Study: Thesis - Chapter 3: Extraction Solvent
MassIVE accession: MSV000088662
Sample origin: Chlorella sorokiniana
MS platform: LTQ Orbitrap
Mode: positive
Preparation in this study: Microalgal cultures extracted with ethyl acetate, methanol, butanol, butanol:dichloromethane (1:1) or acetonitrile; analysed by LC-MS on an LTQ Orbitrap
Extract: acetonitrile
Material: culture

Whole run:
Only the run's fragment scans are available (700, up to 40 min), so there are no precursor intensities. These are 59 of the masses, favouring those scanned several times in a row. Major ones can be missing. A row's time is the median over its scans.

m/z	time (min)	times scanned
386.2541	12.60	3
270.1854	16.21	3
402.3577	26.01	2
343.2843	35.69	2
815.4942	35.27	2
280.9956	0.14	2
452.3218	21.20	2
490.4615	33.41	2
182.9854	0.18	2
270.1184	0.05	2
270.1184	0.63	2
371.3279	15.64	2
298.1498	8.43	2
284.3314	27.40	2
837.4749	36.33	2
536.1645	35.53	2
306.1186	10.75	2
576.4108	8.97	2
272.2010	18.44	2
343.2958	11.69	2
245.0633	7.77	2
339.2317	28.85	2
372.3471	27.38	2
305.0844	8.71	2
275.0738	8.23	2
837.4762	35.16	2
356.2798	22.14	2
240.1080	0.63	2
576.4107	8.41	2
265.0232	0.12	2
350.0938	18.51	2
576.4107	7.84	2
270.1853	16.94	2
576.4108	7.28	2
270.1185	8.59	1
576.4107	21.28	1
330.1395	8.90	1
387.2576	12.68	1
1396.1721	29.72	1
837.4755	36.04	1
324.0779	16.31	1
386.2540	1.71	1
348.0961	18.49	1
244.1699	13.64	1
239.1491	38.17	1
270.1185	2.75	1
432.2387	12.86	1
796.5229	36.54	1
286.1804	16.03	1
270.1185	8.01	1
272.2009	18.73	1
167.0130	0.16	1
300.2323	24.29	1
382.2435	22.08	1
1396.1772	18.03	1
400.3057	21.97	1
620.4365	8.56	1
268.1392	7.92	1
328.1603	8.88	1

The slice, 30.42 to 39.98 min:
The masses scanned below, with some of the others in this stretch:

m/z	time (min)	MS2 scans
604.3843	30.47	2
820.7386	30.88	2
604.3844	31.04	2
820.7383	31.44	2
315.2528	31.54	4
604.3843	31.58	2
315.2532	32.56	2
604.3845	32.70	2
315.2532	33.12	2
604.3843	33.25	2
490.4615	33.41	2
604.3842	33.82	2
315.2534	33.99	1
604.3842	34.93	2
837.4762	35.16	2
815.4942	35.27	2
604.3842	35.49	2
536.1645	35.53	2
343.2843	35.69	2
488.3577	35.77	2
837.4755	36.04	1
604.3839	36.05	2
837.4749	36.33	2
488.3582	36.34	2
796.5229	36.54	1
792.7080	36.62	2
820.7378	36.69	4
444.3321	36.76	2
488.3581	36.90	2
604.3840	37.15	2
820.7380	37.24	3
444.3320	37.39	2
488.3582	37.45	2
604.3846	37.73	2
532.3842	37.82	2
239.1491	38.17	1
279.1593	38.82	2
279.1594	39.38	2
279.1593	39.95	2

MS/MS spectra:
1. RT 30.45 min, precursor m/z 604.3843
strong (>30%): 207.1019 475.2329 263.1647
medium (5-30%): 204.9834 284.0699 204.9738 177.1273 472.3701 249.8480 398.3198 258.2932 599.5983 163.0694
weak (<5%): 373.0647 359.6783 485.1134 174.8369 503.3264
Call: [M+NH4]+ of C34H50O8, probably Cc1cc(CCC(=O)OCCOCCOCCOC(=O)CCc2cc(C)c(O)c(C(C)(C)C)c2)cc(C(C)(C)C)c1O. Confidence 0.78.
Chance of each structure for C34H50O8 [M+NH4]+: Cc1cc(CCC(=O)OCCOCCOCCOC(=O)CCc2cc(C)c(O)c(C(C)(C)C)c2)cc(C(C)(C)C)c1O: 0.78; none of these: 0.22
Peak formulas, by exact mass: 177.1273: C12H17O+ from *Cc1cc(C)c(O)c(C(C)(C)C)c1; 207.1019: C12H15O3+; 263.1647: C16H23O3+ from *CCOC(=O)CCc1cc(C)c(O)c(C(C)(C)C)c1; 475.2329: C26H35O8+

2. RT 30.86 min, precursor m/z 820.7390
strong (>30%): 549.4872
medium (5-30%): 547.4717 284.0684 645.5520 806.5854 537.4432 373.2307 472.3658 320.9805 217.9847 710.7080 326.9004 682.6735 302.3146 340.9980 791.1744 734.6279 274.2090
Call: triacylglycerol; TG 48:2; C51H94O6; [M+NH4]+.
Peak formulas, by exact mass: 547.4717: C35H63O4+; 549.4872: C35H65O4+; 734.6279: C45H84NO6+ (loss of C6H14)

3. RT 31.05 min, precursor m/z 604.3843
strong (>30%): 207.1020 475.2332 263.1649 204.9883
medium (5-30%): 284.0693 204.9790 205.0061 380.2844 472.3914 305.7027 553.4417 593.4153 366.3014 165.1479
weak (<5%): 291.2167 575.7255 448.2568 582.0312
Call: [M+NH4]+ of C34H50O8, probably Cc1cc(CCC(=O)OCCOCCOCCOC(=O)CCc2cc(C)c(O)c(C(C)(C)C)c2)cc(C(C)(C)C)c1O. Confidence 0.77. Class: Benzene and substituted derivatives.
Chance of each structure for C34H50O8 [M+NH4]+: Cc1cc(CCC(=O)OCCOCCOCCOC(=O)CCc2cc(C)c(O)c(C(C)(C)C)c2)cc(C(C)(C)C)c1O: 0.77; none of these: 0.23
Peak formulas, by exact mass: 207.1020: C12H15O3+; 263.1649: C16H23O3+ from *CCOC(=O)CCc1cc(C)c(O)c(C(C)(C)C)c1; 291.2167: C15H31O5+; 475.2332: C26H35O8+

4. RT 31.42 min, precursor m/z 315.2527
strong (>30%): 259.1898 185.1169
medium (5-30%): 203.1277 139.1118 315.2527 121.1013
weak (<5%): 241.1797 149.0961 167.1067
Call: [M+H]+ of Dibutyl sebacate (C18H34O4); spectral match. CCCCOC(=O)CCCCCCCCC(=O)OCCCC.
Peak formulas, by exact mass: 121.1013: C9H13+; 139.1118: C9H15O+; 149.0961: C10H13O+; 167.1067: C10H15O2+; 185.1169: C10H17O3+; 203.1277: C10H19O4+; 241.1797: C14H25O3+ from *C(=O)CCCCCCCCC(=O)OCCCC; 259.1898: C14H27O4+ from *OC(=O)CCCCCCCCC(=O)OCCCC; 315.2527: C18H35O4+ precursor

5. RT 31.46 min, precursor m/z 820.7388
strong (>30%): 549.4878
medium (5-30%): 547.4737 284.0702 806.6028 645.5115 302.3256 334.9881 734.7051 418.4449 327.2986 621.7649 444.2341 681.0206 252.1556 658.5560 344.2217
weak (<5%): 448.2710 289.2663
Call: Lipid: TG 48:2 (C51H94O6, [M+NH4]+).
Peak formulas, by exact mass: 344.2217: C21H30NO3+; 547.4737: C35H63O4+; 549.4878: C35H65O4+

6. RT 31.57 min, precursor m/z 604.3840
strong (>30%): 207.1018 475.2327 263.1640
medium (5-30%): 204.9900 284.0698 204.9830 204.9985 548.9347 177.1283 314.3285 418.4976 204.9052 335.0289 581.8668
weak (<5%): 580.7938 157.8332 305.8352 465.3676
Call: [M+NH4]+ of C34H50O8; a weak lead is Cc1cc(CCC(=O)OCCOCCOCCOC(=O)CCc2cc(C)c(O)c(C(C)(C)C)c2)cc(C(C)(C)C)c1O or something close to it. The call may need more than this one scan. Confidence 0.58.
Chance of each structure for C34H50O8 [M+NH4]+: Cc1cc(CCC(=O)OCCOCCOCCOC(=O)CCc2cc(C)c(O)c(C(C)(C)C)c2)cc(C(C)(C)C)c1O: 0.44; none of these: 0.56
Peak formulas, by exact mass: 177.1283: C12H17O+; 204.9985: C6H5O8+; 207.1018: C12H15O3+; 263.1640: C16H23O3+; 475.2327: C26H35O8+

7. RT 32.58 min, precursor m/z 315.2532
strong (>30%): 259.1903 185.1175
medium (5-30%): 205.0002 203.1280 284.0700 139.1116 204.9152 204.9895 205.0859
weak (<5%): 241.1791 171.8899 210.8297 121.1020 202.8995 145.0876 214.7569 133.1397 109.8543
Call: Best ion formula, uncertain: C18H35O4+. A better scan would help confirm this. Confidence 0.88.
Chance of each structure for C18H34O4 [M+H]+: Dibutyl sebacate, CCCCOC(=O)CCCCCCCCC(=O)OCCCC: 0.36; none of these: 0.64
Peak formulas, by exact mass: 121.1020: C9H13+; 139.1116: C9H15O+; 185.1175: C10H17O3+; 203.1280: C10H19O4+; 241.1791: C14H25O3+ (loss of C4H10O); 259.1903: C14H27O4+ (loss of C4H8)

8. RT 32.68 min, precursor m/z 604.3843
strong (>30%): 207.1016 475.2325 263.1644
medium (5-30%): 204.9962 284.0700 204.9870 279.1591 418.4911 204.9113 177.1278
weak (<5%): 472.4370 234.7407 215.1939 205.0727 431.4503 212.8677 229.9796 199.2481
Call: [M+NH4]+ of C34H50O8, probably Cc1cc(CCC(=O)OCCOCCOCCOC(=O)CCc2cc(C)c(O)c(C(C)(C)C)c2)cc(C(C)(C)C)c1O. Confidence 0.78. Class: Benzene and substituted derivatives.
Chance of each structure for C34H50O8 [M+NH4]+: Cc1cc(CCC(=O)OCCOCCOCCOC(=O)CCc2cc(C)c(O)c(C(C)(C)C)c2)cc(C(C)(C)C)c1O: 0.78; none of these: 0.22
Peak formulas, by exact mass: 177.1278: C12H17O+ from *Cc1cc(C)c(O)c(C(C)(C)C)c1; 207.1016: C12H15O3+; 263.1644: C16H23O3+ from *CCOC(=O)CCc1cc(C)c(O)c(C(C)(C)C)c1; 279.1591: C16H23O4+ from *OCCOC(=O)CCc1cc(C)c(O)c(C(C)(C)C)c1; 475.2325: C26H35O8+

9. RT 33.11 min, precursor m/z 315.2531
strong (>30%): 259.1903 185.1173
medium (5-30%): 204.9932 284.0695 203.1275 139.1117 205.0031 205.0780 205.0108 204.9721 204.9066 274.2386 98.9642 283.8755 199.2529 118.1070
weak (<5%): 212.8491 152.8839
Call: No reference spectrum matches. Candidate ion formulas, none certain: C18H35O4+ 0.25. Losses from the precursor: C4H8 to 259.1903. Fragments with one fitting formula: 139.1117 C9H15O+.

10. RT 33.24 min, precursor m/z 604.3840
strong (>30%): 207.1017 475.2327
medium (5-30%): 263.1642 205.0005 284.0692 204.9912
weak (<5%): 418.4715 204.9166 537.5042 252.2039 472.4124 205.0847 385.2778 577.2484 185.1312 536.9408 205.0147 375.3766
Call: Composition C34H54NO8+; not identified further. Confidence 0.95. Class: Benzene and substituted derivatives.
Peak formulas, by exact mass: 207.1017: C12H15O3+; 263.1642: C16H23O3+; 475.2327: C26H35O8+

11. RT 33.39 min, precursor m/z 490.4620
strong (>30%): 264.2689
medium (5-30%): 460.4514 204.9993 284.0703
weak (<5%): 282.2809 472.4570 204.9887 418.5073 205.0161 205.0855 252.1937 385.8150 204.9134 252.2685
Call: Fragments are those of a ceramide. Mass fits Cer 18:1;O2/14:1, C32H61NO3, as [M+H-H2O]+.
Peak formulas, by exact mass: 264.2689: C18H34N+; 460.4514: C31H58NO+ (loss of CH2O)

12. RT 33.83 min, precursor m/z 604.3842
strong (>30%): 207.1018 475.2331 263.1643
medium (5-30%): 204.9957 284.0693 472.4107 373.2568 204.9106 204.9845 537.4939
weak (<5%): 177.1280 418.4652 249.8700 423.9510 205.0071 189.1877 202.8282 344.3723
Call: [M+NH4]+ of C34H50O8, probably Cc1cc(CCC(=O)OCCOCCOCCOC(=O)CCc2cc(C)c(O)c(C(C)(C)C)c2)cc(C(C)(C)C)c1O. Confidence 0.77. Class: Benzene and substituted derivatives.
Chance of each structure for C34H50O8 [M+NH4]+: Cc1cc(CCC(=O)OCCOCCOCCOC(=O)CCc2cc(C)c(O)c(C(C)(C)C)c2)cc(C(C)(C)C)c1O: 0.77; none of these: 0.23
Peak formulas, by exact mass: 177.1280: C12H17O+ from *Cc1cc(C)c(O)c(C(C)(C)C)c1; 207.1018: C12H15O3+; 263.1643: C16H23O3+ from *CCOC(=O)CCc1cc(C)c(O)c(C(C)(C)C)c1; 475.2331: C26H35O8+

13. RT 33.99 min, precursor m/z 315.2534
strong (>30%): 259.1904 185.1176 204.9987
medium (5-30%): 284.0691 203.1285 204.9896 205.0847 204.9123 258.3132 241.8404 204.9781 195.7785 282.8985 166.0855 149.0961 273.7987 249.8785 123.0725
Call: Best ion formula, uncertain: C18H35O4+. Confidence 0.80.
Chance of each structure for C18H34O4 [M+H]+: Dibutyl sebacate, CCCCOC(=O)CCCCCCCCC(=O)OCCCC: 0.44; 10-octoxy-10-oxodecanoic acid, CCCCCCCCOC(=O)CCCCCCCCC(=O)O: 0.03; none of these: 0.53
Peak formulas, by exact mass: 149.0961: C10H13O+; 185.1176: C10H17O3+; 203.1285: C10H19O4+; 259.1904: C14H27O4+ (loss of C4H8)

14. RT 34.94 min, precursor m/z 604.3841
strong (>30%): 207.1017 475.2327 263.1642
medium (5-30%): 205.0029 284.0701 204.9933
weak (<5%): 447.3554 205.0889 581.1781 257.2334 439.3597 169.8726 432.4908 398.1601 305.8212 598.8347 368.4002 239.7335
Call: [M+NH4]+ of C34H50O8, probably Cc1cc(CCC(=O)OCCOCCOCCOC(=O)CCc2cc(C)c(O)c(C(C)(C)C)c2)cc(C(C)(C)C)c1O. Confidence 0.78. Class: Benzene and substituted derivatives.
Chance of each structure for C34H50O8 [M+NH4]+: Cc1cc(CCC(=O)OCCOCCOCCOC(=O)CCc2cc(C)c(O)c(C(C)(C)C)c2)cc(C(C)(C)C)c1O: 0.78; none of these: 0.22
Peak formulas, by exact mass: 207.1017: C12H15O3+; 263.1642: C16H23O3+ from *CCOC(=O)CCc1cc(C)c(O)c(C(C)(C)C)c1; 475.2327: C26H35O8+

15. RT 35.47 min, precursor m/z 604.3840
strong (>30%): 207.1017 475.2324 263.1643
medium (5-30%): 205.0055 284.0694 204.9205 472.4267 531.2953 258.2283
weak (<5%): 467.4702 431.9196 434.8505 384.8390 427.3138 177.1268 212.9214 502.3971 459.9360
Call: [M+NH4]+ of C34H50O8; a weak lead is Cc1cc(CCC(=O)OCCOCCOCCOC(=O)CCc2cc(C)c(O)c(C(C)(C)C)c2)cc(C(C)(C)C)c1O or something close to it. The call may need more than this one scan. Confidence 0.59.
Chance of each structure for C34H50O8 [M+NH4]+: Cc1cc(CCC(=O)OCCOCCOCCOC(=O)CCc2cc(C)c(O)c(C(C)(C)C)c2)cc(C(C)(C)C)c1O: 0.44; none of these: 0.56
Peak formulas, by exact mass: 207.1017: C12H15O3+; 263.1643: C16H23O3+; 475.2324: C26H35O8+; 531.2953: C30H43O8+ (loss of C4H11N)

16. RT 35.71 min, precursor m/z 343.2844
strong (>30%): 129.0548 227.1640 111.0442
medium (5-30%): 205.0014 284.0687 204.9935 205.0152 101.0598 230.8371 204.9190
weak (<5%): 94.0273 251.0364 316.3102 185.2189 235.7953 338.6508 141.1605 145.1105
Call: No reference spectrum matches. Candidate ion formulas, none certain: C20H39O4+ 0.58. If right, neutral C20H38O4, [M+H]+. Assuming C20H39O4+: assigned product ions: 227.1640 C13H23O3+, 129.0548 C6H9O3+, 111.0442 C6H7O2+, 101.0598 C5H9O2+.

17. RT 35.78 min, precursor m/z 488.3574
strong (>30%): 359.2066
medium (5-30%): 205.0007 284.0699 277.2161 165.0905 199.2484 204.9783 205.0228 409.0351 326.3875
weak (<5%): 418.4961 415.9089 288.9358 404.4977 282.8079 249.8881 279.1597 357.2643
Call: [M+NH4]+ of C26H46O7; a weak lead is CC(C)(C)CC(C)(C)c1ccc(OCCOCCOCCOCCOCCOCCO)cc1 or something close to it. Confidence 0.52.
Chance of each structure for C26H46O7 [M+NH4]+: CC(C)(C)CC(C)(C)c1ccc(OCCOCCOCCOCCOCCOCCO)cc1: 0.35; none of these: 0.65
Peak formulas, by exact mass: 165.0905: C10H13O2+; 357.2643: C20H37O5+; 359.2066: C18H31O7+

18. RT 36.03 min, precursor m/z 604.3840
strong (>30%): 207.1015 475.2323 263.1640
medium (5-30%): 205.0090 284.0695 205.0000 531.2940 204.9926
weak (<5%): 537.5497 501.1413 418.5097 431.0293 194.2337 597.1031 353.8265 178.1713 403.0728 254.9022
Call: [M+NH4]+ of C34H50O8, probably Cc1cc(CCC(=O)OCCOCCOCCOC(=O)CCc2cc(C)c(O)c(C(C)(C)C)c2)cc(C(C)(C)C)c1O. Confidence 0.78.
Chance of each structure for C34H50O8 [M+NH4]+: Cc1cc(CCC(=O)OCCOCCOCCOC(=O)CCc2cc(C)c(O)c(C(C)(C)C)c2)cc(C(C)(C)C)c1O: 0.78; none of these: 0.22
Peak formulas, by exact mass: 207.1015: C12H15O3+; 263.1640: C16H23O3+ from *CCOC(=O)CCc1cc(C)c(O)c(C(C)(C)C)c1; 475.2323: C26H35O8+; 531.2940: C30H43O8+ (loss of C4H11N)

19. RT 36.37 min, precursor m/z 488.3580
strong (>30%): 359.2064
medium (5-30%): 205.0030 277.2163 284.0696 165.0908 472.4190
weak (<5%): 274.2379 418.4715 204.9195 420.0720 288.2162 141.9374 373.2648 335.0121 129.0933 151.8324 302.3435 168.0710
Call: [M+NH4]+ of C26H46O7; a weak lead is CC(C)(C)CC(C)(C)c1ccc(OCCOCCOCCOCCOCCOCCO)cc1 or something close to it. Confidence 0.52.
Chance of each structure for C26H46O7 [M+NH4]+: CC(C)(C)CC(C)(C)c1ccc(OCCOCCOCCOCCOCCOCCO)cc1: 0.37; none of these: 0.63
Peak formulas, by exact mass: 165.0908: C10H13O2+; 274.2379: C15H32NO3+; 359.2064: C18H31O7+

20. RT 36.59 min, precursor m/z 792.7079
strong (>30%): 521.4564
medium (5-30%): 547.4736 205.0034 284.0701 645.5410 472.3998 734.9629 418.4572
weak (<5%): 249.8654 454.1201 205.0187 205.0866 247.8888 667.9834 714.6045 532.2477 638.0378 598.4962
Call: triacylglycerol; TG 46:2; C49H90O6; [M+NH4]+.
Peak formulas, by exact mass: 205.0866: C12H13O3+; 472.3998: C27H54NO5+; 521.4564: C33H61O4+; 547.4736: C35H63O4+

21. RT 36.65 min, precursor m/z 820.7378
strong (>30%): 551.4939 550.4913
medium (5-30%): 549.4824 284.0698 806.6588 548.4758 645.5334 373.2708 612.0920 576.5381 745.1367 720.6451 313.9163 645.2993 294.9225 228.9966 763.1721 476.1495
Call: Best ion formula, uncertain: C51H98NO6+.

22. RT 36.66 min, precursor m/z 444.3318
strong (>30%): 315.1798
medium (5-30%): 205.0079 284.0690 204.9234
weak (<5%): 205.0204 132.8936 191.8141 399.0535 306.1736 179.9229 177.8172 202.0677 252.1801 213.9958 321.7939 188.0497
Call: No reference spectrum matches. Candidate ion formulas, none certain: C24H46NO6+ 0.16.

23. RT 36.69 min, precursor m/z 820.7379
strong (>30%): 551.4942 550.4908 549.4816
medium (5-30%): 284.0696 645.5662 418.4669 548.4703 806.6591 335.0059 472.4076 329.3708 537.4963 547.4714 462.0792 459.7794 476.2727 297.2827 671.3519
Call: Best ion formula, uncertain: C51H98NO6+.

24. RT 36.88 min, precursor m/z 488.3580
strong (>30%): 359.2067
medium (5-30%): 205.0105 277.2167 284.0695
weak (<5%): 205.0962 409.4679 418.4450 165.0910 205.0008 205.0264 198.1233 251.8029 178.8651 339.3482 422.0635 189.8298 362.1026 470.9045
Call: [M+NH4]+ of C26H46O7; a weak lead is CC(C)(C)CC(C)(C)c1ccc(OCCOCCOCCOCCOCCOCCO)cc1 or something close to it. Confidence 0.52.
Chance of each structure for C26H46O7 [M+NH4]+: CC(C)(C)CC(C)(C)c1ccc(OCCOCCOCCOCCOCCOCCO)cc1: 0.37; none of these: 0.63
Peak formulas, by exact mass: 359.2067: C18H31O7+

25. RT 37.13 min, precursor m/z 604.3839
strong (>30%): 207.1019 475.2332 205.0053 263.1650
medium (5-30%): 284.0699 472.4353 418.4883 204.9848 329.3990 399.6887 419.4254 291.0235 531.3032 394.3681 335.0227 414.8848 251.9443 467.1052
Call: Best ion formula, uncertain: C34H54NO8+. A better scan would help confirm this. Confidence 0.72.
Peak formulas, by exact mass: 207.1019: C12H15O3+; 263.1650: C16H23O3+; 394.3681: C25H48NO2+; 475.2332: C26H35O8+

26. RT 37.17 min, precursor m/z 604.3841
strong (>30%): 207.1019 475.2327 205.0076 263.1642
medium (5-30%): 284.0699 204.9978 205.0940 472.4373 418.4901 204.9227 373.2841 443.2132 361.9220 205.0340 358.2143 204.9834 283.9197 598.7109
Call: Best ion formula, uncertain: C34H54NO8+. Confidence 0.74.
Peak formulas, by exact mass: 204.9978: C6H5O8+; 205.0340: C7H9O7+; 207.1019: C12H15O3+; 263.1642: C16H23O3+; 475.2327: C26H35O8+

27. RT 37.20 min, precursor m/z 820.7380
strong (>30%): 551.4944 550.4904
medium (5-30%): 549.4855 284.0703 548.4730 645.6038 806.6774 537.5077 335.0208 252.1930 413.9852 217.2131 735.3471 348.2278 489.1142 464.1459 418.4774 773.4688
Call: Best ion formula, uncertain: C51H98NO6+.

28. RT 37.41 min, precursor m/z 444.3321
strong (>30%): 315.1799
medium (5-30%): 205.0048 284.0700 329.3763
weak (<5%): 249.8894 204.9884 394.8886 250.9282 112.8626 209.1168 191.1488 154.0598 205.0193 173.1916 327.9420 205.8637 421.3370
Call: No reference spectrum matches. Candidate ion formulas, none certain: C24H46NO6+ 0.08.

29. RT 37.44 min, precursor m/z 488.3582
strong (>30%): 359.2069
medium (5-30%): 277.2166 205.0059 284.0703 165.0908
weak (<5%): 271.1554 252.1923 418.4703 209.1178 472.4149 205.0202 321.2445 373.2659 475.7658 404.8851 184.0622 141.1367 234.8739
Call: [M+NH4]+ of C26H46O7; a weak lead is CC(C)(C)CC(C)(C)c1ccc(OCCOCCOCCOCCOCCOCCO)cc1 or something close to it. Confidence 0.52.
Chance of each structure for C26H46O7 [M+NH4]+: CC(C)(C)CC(C)(C)c1ccc(OCCOCCOCCOCCOCCOCCO)cc1: 0.37; none of these: 0.63
Peak formulas, by exact mass: 165.0908: C10H13O2+; 359.2069: C18H31O7+

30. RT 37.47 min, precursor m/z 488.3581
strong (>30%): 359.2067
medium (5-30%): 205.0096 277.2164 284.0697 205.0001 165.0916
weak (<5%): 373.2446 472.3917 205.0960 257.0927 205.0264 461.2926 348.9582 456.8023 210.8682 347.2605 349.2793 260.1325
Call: [M+NH4]+ of C26H46O7; a weak lead is CC(C)(C)CC(C)(C)c1ccc(OCCOCCOCCOCCOCCOCCO)cc1 or something close to it. Confidence 0.52.
Chance of each structure for C26H46O7 [M+NH4]+: CC(C)(C)CC(C)(C)c1ccc(OCCOCCOCCOCCOCCOCCO)cc1: 0.37; none of these: 0.63
Peak formulas, by exact mass: 165.0916: C10H13O2+; 359.2067: C18H31O7+

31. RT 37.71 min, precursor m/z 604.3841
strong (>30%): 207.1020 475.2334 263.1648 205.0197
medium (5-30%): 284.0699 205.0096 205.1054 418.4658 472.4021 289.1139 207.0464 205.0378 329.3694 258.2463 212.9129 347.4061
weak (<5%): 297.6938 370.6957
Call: [M+NH4]+ of C34H50O8; a weak lead is Cc1cc(CCC(=O)OCCOCCOCCOC(=O)CCc2cc(C)c(O)c(C(C)(C)C)c2)cc(C(C)(C)C)c1O or something close to it. The call may need more than this one scan. Confidence 0.57.
Chance of each structure for C34H50O8 [M+NH4]+: Cc1cc(CCC(=O)OCCOCCOCCOC(=O)CCc2cc(C)c(O)c(C(C)(C)C)c2)cc(C(C)(C)C)c1O: 0.44; none of these: 0.56
Peak formulas, by exact mass: 207.1020: C12H15O3+; 263.1648: C16H23O3+; 475.2334: C26H35O8+

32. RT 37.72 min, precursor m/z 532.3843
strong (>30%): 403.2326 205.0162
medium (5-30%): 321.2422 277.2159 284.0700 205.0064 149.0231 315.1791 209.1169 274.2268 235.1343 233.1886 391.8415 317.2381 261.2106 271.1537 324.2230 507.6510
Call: [M+NH4]+ of C28H50O8; a weak lead is CC(C)(C)CC(C)(C)c1ccc(OCCOCCOCCOCCOCCOCCOCCO)cc1 or something close to it. Confidence 0.51.
Chance of each structure for C28H50O8 [M+NH4]+: CC(C)(C)CC(C)(C)c1ccc(OCCOCCOCCOCCOCCOCCOCCO)cc1: 0.33; CCCCCC(C)(C)c1ccc(OCCOCCOCCOCCOCCOCCOCCO)cc1: 0.06; none of these: 0.61
Peak formulas, by exact mass: 149.0231: C8H5O3+; 209.1169: C12H17O3+; 271.1537: C14H23O5+; 277.2159: C18H29O2+; 403.2326: C20H35O8+

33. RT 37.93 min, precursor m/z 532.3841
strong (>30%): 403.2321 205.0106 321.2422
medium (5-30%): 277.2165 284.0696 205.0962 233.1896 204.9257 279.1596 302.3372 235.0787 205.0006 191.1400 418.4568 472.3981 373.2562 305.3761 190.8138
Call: Best ion formula, uncertain: C28H54NO8+. Confidence 0.54.
Peak formulas, by exact mass: 233.1896: C16H25O+; 277.2165: C18H29O2+; 279.1596: C16H23O4+; 403.2321: C20H35O8+

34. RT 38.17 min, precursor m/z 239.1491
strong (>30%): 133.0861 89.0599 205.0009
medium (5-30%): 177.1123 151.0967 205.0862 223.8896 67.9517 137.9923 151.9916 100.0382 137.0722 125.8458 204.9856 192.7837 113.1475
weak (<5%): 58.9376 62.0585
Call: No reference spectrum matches. Formula: undetermined. Fragments with one fitting formula: 151.0967 C6H15O4+, 133.0861 C6H13O3+, 89.0599 C4H9O2+.

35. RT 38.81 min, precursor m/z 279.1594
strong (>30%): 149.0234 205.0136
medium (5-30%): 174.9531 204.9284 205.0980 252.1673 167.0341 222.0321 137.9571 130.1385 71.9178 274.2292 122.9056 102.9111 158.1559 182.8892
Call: Best ion formula, uncertain: C16H23O4+. A better scan would help confirm this. Confidence 0.87.
Peak formulas, by exact mass: 149.0234: C8H5O3+; 167.0341: C8H7O4+

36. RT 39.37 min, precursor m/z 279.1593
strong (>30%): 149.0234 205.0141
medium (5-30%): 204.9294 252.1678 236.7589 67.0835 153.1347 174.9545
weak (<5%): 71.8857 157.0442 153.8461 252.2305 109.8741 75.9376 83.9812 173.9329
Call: C16H23O4+; most likely C16H22O4 as [M+H]+. No structure assigned. A better scan would help confirm this. Confidence 0.87.
Peak formulas, by exact mass: 149.0234: C8H5O3+

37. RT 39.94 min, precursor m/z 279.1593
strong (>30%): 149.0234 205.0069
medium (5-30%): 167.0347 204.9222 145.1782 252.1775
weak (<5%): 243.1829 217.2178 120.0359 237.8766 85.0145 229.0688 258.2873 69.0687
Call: C16H23O4+; most likely C16H22O4 as [M+H]+. No structure assigned. Confidence 0.80.
Peak formulas, by exact mass: 149.0234: C8H5O3+; 167.0347: C8H7O4+

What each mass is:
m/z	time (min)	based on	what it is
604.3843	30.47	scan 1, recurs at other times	likely Cc1cc(CCC(=O)OCCOCCOCCOC(=O)CCc2cc(C)c(O)c(C(C)(C)C)c2)cc(C(C)(C)C)c1O, C34H50O8 [M+NH4]+, usually a lab contaminant (perhaps background, or a peak's tail)
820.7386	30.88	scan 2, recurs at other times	TG 48:2, C51H94O6 [M+NH4]+ (perhaps background, or a peak's tail)
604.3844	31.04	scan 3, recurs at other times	likely Cc1cc(CCC(=O)OCCOCCOCCOC(=O)CCc2cc(C)c(O)c(C(C)(C)C)c2)cc(C(C)(C)C)c1O, C34H50O8 [M+NH4]+, usually a lab contaminant (perhaps background, or a peak's tail)
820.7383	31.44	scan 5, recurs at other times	TG 48:2, C51H94O6 [M+NH4]+ (perhaps background, or a peak's tail)
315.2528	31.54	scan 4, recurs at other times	putatively Dibutyl sebacate, C18H34O4 [M+H]+, usually a lab contaminant (perhaps background, or a peak's tail)
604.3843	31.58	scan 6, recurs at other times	tentatively Cc1cc(CCC(=O)OCCOCCOCCOC(=O)CCc2cc(C)c(O)c(C(C)(C)C)c2)cc(C(C)(C)C)c1O or an isomer, C34H50O8 [M+NH4]+, usually a lab contaminant (perhaps background, or a peak's tail)
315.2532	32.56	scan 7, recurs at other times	tentatively C18H35O4+ (perhaps background, or a peak's tail)
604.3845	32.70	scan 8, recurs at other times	likely Cc1cc(CCC(=O)OCCOCCOCCOC(=O)CCc2cc(C)c(O)c(C(C)(C)C)c2)cc(C(C)(C)C)c1O, C34H50O8 [M+NH4]+, usually a lab contaminant (perhaps background, or a peak's tail)
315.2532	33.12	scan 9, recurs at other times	unknown (perhaps background, or a peak's tail)
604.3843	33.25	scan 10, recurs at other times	C34H54NO8+ (perhaps background, or a peak's tail)
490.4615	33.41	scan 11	Cer 18:1;O2/14:1, C32H61NO3 [M+H-H2O]+
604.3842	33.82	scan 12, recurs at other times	likely Cc1cc(CCC(=O)OCCOCCOCCOC(=O)CCc2cc(C)c(O)c(C(C)(C)C)c2)cc(C(C)(C)C)c1O, C34H50O8 [M+NH4]+, usually a lab contaminant (perhaps background, or a peak's tail)
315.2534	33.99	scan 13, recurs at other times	tentatively C18H35O4+ (perhaps background, or a peak's tail)
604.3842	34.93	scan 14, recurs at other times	likely Cc1cc(CCC(=O)OCCOCCOCCOC(=O)CCc2cc(C)c(O)c(C(C)(C)C)c2)cc(C(C)(C)C)c1O, C34H50O8 [M+NH4]+, usually a lab contaminant (perhaps background, or a peak's tail)
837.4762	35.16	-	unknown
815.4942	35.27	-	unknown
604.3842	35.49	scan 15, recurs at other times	tentatively Cc1cc(CCC(=O)OCCOCCOCCOC(=O)CCc2cc(C)c(O)c(C(C)(C)C)c2)cc(C(C)(C)C)c1O or an isomer, C34H50O8 [M+NH4]+, usually a lab contaminant (perhaps background, or a peak's tail)
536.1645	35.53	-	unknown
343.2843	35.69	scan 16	unknown
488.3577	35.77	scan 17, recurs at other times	tentatively CC(C)(C)CC(C)(C)c1ccc(OCCOCCOCCOCCOCCOCCO)cc1 or an isomer, C26H46O7 [M+NH4]+, usually a lab contaminant (perhaps background, or a peak's tail)
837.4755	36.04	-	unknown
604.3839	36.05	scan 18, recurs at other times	likely Cc1cc(CCC(=O)OCCOCCOCCOC(=O)CCc2cc(C)c(O)c(C(C)(C)C)c2)cc(C(C)(C)C)c1O, C34H50O8 [M+NH4]+, usually a lab contaminant (perhaps background, or a peak's tail)
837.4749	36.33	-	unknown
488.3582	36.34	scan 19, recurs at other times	tentatively CC(C)(C)CC(C)(C)c1ccc(OCCOCCOCCOCCOCCOCCO)cc1 or an isomer, C26H46O7 [M+NH4]+, usually a lab contaminant (perhaps background, or a peak's tail)
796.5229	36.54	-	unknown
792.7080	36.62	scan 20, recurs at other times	TG 46:2, C49H90O6 [M+NH4]+ (perhaps background, or a peak's tail)
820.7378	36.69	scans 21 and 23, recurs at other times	tentatively C51H98NO6+ (perhaps background, or a peak's tail)
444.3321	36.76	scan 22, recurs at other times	unknown (perhaps background, or a peak's tail)
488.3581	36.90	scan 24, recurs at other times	tentatively CC(C)(C)CC(C)(C)c1ccc(OCCOCCOCCOCCOCCOCCO)cc1 or an isomer, C26H46O7 [M+NH4]+, usually a lab contaminant (perhaps background, or a peak's tail)
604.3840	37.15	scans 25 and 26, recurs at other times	tentatively C34H54NO8+ (perhaps background, or a peak's tail)
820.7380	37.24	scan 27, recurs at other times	tentatively C51H98NO6+ (perhaps background, or a peak's tail)
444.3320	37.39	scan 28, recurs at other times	unknown (perhaps background, or a peak's tail)
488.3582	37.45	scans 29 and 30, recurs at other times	tentatively CC(C)(C)CC(C)(C)c1ccc(OCCOCCOCCOCCOCCOCCO)cc1 or an isomer, C26H46O7 [M+NH4]+, usually a lab contaminant (perhaps background, or a peak's tail)
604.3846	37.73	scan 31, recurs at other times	tentatively Cc1cc(CCC(=O)OCCOCCOCCOC(=O)CCc2cc(C)c(O)c(C(C)(C)C)c2)cc(C(C)(C)C)c1O or an isomer, C34H50O8 [M+NH4]+, usually a lab contaminant (perhaps background, or a peak's tail)
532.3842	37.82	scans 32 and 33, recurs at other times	tentatively CC(C)(C)CC(C)(C)c1ccc(OCCOCCOCCOCCOCCOCCOCCO)cc1 or an isomer, C28H50O8 [M+NH4]+, usually a lab contaminant (perhaps background, or a peak's tail)
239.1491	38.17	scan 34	unknown
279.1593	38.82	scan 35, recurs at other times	tentatively C16H23O4+ (perhaps background, or a peak's tail)
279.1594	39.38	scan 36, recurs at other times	probably C16H22O4 [M+H]+ (perhaps background, or a peak's tail)
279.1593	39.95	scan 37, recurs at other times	probably C16H22O4 [M+H]+ (perhaps background, or a peak's tail)